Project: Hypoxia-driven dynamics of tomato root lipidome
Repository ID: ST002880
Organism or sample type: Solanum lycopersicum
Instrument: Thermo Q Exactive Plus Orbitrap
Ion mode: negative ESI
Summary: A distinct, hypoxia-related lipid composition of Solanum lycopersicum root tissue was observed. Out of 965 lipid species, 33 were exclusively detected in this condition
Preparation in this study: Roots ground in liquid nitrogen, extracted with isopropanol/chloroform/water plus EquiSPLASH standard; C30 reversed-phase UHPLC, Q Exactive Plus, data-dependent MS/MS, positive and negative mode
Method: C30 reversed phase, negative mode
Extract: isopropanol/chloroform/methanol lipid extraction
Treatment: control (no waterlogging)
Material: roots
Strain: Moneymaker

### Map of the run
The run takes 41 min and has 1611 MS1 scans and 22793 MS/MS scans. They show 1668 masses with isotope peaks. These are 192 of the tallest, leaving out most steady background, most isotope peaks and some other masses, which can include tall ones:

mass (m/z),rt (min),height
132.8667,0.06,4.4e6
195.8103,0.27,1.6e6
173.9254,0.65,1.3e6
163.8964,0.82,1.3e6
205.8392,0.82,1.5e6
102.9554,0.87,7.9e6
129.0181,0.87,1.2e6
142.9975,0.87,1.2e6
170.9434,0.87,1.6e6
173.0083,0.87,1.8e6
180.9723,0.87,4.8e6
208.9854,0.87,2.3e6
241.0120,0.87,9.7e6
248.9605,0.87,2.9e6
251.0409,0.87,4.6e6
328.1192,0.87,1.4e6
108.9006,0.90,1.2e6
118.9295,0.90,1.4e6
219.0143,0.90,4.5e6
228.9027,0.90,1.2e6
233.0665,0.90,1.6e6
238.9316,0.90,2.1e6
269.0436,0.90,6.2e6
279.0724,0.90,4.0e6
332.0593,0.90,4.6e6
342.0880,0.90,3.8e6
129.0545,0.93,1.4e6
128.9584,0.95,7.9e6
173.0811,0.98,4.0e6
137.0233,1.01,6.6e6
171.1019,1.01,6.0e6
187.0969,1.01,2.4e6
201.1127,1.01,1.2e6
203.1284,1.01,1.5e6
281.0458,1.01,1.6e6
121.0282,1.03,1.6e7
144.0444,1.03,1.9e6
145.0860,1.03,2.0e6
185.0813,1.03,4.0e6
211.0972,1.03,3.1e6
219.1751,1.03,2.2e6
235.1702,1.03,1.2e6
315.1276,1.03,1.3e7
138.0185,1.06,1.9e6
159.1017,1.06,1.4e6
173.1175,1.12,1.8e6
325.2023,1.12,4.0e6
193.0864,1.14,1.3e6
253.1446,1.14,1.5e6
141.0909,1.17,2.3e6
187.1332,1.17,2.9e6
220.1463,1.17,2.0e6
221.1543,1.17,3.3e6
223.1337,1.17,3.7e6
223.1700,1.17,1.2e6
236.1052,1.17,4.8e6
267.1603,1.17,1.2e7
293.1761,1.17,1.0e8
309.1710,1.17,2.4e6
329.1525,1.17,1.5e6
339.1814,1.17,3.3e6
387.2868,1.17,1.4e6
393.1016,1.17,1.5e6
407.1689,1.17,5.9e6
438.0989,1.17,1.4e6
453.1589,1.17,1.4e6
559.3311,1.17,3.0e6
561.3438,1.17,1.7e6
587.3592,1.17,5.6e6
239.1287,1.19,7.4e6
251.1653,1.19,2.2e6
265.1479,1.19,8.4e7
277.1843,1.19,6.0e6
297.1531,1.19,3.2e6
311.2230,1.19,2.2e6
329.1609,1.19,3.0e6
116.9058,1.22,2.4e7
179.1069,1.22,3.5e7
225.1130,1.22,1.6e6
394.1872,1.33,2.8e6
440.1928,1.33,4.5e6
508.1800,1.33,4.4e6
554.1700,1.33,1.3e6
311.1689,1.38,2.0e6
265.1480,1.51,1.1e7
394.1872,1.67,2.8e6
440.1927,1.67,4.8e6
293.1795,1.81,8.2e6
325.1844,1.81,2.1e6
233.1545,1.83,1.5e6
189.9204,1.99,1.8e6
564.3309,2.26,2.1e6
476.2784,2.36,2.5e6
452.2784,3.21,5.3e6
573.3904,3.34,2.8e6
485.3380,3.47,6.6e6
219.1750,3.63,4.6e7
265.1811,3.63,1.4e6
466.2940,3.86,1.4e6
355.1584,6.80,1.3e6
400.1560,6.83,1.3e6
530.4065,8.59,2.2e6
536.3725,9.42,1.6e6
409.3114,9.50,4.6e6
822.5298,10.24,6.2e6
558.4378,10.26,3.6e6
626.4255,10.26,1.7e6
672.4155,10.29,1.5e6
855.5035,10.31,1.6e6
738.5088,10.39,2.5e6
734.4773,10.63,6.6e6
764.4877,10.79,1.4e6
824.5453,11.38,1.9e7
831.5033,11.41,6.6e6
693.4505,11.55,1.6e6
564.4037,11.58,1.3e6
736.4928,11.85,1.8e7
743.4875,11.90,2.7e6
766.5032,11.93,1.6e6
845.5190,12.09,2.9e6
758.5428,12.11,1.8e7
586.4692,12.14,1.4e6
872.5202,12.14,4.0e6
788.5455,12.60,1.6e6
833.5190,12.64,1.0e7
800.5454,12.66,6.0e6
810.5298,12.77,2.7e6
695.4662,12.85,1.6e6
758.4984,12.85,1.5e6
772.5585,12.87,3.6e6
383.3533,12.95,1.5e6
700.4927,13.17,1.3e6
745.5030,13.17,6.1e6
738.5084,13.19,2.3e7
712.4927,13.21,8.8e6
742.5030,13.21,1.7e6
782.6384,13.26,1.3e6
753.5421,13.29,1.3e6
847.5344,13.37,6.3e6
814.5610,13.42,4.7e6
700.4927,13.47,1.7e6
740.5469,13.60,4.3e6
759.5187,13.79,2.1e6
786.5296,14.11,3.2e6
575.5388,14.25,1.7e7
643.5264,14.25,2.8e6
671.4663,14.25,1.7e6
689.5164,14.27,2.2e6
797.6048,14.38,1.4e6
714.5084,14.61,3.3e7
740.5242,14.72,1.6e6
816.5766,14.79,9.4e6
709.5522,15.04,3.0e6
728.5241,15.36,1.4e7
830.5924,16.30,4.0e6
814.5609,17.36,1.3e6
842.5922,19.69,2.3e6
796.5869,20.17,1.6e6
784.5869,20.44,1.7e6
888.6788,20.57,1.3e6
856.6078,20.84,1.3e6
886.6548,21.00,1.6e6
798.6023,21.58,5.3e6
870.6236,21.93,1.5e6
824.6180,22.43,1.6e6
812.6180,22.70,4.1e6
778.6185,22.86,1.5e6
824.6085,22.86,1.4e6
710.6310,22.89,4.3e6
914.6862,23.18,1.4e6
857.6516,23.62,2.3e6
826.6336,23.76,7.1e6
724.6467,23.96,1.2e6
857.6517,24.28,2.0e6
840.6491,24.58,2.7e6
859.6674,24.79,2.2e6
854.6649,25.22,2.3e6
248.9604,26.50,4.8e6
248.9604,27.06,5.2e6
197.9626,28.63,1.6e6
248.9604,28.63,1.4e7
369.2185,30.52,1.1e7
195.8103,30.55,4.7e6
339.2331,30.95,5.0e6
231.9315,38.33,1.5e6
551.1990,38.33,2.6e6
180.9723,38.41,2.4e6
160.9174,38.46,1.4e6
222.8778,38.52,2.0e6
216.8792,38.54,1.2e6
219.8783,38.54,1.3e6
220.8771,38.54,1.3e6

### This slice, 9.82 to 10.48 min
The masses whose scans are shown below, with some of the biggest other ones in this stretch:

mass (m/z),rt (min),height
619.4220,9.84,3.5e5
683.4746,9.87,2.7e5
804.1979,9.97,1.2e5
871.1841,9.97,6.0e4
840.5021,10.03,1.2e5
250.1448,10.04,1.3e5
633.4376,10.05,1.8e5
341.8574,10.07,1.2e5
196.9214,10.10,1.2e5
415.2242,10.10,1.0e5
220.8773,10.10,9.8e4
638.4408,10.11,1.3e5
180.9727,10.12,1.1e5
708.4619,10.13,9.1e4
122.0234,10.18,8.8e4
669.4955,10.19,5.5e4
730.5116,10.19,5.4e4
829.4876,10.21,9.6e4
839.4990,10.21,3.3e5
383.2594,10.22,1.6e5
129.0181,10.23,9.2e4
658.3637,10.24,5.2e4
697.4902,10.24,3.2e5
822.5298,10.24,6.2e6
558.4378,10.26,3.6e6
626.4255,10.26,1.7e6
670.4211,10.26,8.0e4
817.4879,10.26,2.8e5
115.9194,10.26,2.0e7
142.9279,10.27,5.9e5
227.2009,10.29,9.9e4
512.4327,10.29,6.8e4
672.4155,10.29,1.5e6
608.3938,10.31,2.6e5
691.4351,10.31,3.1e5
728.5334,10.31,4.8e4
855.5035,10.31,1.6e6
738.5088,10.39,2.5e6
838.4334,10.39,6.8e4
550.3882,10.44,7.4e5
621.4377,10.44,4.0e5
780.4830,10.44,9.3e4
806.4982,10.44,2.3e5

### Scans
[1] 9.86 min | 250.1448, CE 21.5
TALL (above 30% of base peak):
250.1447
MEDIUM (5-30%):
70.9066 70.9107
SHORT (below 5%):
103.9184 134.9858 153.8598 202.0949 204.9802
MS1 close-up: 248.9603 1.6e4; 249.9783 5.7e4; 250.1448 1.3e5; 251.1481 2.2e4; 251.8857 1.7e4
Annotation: Likely inorganic or metal-containing ion. This scan alone may not settle the call.

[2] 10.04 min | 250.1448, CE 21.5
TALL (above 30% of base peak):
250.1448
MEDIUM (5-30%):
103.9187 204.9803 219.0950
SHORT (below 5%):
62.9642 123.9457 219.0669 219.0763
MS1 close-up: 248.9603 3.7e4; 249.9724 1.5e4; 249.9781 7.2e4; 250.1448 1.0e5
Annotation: Likely inorganic or metal-containing ion. This scan alone may not settle the call.

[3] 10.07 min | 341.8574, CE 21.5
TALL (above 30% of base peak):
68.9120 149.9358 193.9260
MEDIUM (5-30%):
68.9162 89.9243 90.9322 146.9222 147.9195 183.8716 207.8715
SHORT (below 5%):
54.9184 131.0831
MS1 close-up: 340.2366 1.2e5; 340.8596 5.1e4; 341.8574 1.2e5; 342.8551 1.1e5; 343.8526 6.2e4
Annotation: Likely inorganic or metal-containing ion.

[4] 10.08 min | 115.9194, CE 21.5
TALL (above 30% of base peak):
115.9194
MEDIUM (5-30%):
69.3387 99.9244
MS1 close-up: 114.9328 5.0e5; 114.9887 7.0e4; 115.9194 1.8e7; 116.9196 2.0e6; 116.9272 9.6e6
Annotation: Likely inorganic or metal-containing ion. This scan alone may not settle the call.

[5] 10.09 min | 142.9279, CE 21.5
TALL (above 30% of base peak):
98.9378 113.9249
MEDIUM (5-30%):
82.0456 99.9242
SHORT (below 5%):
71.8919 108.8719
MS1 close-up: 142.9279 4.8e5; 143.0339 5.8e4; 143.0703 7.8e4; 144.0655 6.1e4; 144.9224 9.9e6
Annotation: Likely inorganic or metal-containing ion.

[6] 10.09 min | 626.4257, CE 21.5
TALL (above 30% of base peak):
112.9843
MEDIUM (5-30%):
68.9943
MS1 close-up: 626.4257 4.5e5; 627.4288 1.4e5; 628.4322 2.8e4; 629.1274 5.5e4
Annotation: Best ion formula, uncertain: C32H61NNaO9-. Another ion of the same compound would help confirm this.

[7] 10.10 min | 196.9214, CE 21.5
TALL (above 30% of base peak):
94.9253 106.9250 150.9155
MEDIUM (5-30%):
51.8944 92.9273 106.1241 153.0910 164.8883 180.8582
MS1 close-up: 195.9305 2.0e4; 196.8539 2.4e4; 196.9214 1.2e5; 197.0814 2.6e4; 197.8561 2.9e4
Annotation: Likely inorganic or metal-containing ion.

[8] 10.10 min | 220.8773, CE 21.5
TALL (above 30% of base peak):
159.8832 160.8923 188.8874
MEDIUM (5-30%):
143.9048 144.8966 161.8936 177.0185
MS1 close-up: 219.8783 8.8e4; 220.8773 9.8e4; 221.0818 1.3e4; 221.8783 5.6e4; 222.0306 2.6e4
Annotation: Likely inorganic or metal-containing ion.

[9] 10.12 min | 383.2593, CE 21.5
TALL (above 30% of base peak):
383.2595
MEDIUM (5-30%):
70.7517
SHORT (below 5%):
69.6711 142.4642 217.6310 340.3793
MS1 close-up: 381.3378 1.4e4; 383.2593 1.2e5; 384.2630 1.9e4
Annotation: Composition C25H35O3-; not identified further. This scan alone may not settle the call.

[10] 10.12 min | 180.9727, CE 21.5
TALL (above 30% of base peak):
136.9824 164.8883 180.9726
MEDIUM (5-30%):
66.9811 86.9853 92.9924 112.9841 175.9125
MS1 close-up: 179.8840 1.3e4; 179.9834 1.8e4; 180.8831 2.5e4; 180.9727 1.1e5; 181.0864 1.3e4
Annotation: Likely inorganic or metal-containing ion.

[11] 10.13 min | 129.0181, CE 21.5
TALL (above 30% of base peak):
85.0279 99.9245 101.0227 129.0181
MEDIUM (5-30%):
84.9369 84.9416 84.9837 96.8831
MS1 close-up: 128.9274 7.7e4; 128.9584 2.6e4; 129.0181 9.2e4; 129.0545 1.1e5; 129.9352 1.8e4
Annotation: Likely inorganic or metal-containing ion. The spectrum may be mixed.

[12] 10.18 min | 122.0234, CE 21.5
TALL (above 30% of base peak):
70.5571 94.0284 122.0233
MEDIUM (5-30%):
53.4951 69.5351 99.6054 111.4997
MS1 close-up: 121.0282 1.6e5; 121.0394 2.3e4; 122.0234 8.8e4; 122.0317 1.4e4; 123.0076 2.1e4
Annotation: Likely inorganic or metal-containing ion. This scan alone may not settle the call.

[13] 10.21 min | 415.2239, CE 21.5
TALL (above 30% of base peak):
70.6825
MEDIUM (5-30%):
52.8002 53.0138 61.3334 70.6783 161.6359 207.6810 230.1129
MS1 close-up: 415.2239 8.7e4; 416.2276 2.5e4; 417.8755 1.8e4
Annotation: Best ion formula, uncertain: C23H31N2O5-. Another ion of the same compound would help confirm this. Much of the strong signal is not assigned to this ion.

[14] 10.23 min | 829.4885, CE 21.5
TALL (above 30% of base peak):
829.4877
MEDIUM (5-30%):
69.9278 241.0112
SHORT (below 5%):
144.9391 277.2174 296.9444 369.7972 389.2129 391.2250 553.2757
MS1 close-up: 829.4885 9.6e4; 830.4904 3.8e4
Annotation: Best ion formula, uncertain: C43H74O13P-. This scan alone may not settle the call.

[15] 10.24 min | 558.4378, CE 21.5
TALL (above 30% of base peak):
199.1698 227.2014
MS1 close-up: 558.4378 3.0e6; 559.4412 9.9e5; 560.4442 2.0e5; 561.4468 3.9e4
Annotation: Best ion formula, uncertain: C31H60NO7-. This scan alone may not settle the call.
Annotated peaks:
199.1698 = C12H23O2-
227.2014 = C14H27O2-

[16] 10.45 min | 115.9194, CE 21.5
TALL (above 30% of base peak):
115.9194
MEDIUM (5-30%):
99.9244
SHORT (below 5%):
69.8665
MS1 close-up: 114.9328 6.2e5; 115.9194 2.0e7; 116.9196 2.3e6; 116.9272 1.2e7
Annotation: Likely inorganic or metal-containing ion. This scan alone may not settle the call.

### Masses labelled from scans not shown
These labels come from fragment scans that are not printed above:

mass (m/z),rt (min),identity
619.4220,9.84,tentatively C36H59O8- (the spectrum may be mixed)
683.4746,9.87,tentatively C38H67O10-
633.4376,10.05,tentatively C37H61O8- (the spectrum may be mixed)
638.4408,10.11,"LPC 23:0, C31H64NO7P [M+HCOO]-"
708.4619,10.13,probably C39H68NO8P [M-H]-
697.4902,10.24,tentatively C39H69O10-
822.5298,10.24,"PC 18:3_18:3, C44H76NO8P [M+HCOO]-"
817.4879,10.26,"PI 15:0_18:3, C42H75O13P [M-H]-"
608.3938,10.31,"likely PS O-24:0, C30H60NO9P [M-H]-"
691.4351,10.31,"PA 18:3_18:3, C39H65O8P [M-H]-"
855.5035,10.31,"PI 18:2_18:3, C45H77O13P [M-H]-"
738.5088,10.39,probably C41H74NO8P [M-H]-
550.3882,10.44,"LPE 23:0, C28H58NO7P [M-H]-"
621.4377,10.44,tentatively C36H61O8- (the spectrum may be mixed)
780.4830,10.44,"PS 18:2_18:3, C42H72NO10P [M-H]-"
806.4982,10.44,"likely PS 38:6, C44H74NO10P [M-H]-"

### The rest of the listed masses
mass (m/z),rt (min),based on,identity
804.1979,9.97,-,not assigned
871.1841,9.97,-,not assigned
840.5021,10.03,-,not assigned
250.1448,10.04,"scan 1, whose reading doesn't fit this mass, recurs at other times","not assigned (perhaps background, or a peak's tail)"
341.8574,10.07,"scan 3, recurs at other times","probably an inorganic or metal-containing ion (perhaps background, or a peak's tail)"
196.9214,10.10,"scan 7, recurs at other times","probably an inorganic or metal-containing ion (perhaps background, or a peak's tail)"
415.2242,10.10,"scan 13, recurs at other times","tentatively C23H31N2O5- (the spectrum may be mixed) (perhaps background, or a peak's tail)"
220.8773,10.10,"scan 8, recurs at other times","probably an inorganic or metal-containing ion (perhaps background, or a peak's tail)"
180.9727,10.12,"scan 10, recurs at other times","probably an inorganic or metal-containing ion (perhaps background, or a peak's tail)"
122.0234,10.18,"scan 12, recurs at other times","probably an inorganic or metal-containing ion (perhaps background, or a peak's tail)"
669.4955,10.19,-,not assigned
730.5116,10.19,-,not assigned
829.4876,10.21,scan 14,tentatively C43H74O13P-
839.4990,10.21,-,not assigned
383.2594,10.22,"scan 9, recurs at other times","probably C25H35O3- (perhaps background, or a peak's tail)"
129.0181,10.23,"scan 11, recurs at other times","probably an inorganic or metal-containing ion (perhaps background, or a peak's tail)"
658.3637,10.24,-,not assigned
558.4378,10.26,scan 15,"tentatively C31H60NO7-, which with 512.4327, 626.4255 and 227.2009 fits [M+HCOO]- of C30H59NO5"
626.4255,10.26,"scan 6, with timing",probably [M+HCOO+HCOONa]- of the molecule that gives 558.4378 (tentatively C30H59NO5)
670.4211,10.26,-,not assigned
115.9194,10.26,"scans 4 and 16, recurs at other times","probably an inorganic or metal-containing ion (perhaps background, or a peak's tail)"
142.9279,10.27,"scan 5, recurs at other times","probably an inorganic or metal-containing ion (perhaps background, or a peak's tail)"
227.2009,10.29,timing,probably an in-source fragment of the molecule that gives 558.4378 (tentatively C30H59NO5)
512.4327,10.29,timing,probably [M-H]- of the molecule that gives 558.4378 (tentatively C30H59NO5)
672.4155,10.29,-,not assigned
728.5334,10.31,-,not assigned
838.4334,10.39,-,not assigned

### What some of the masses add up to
- At 10.26 min, 4 masses probably come from one molecule, C30H59NO5: 558.4378 [M+HCOO]-, 512.4327 [M-H]-, 626.4255 [M+HCOO+HCOONa]- and 227.2009 fragment.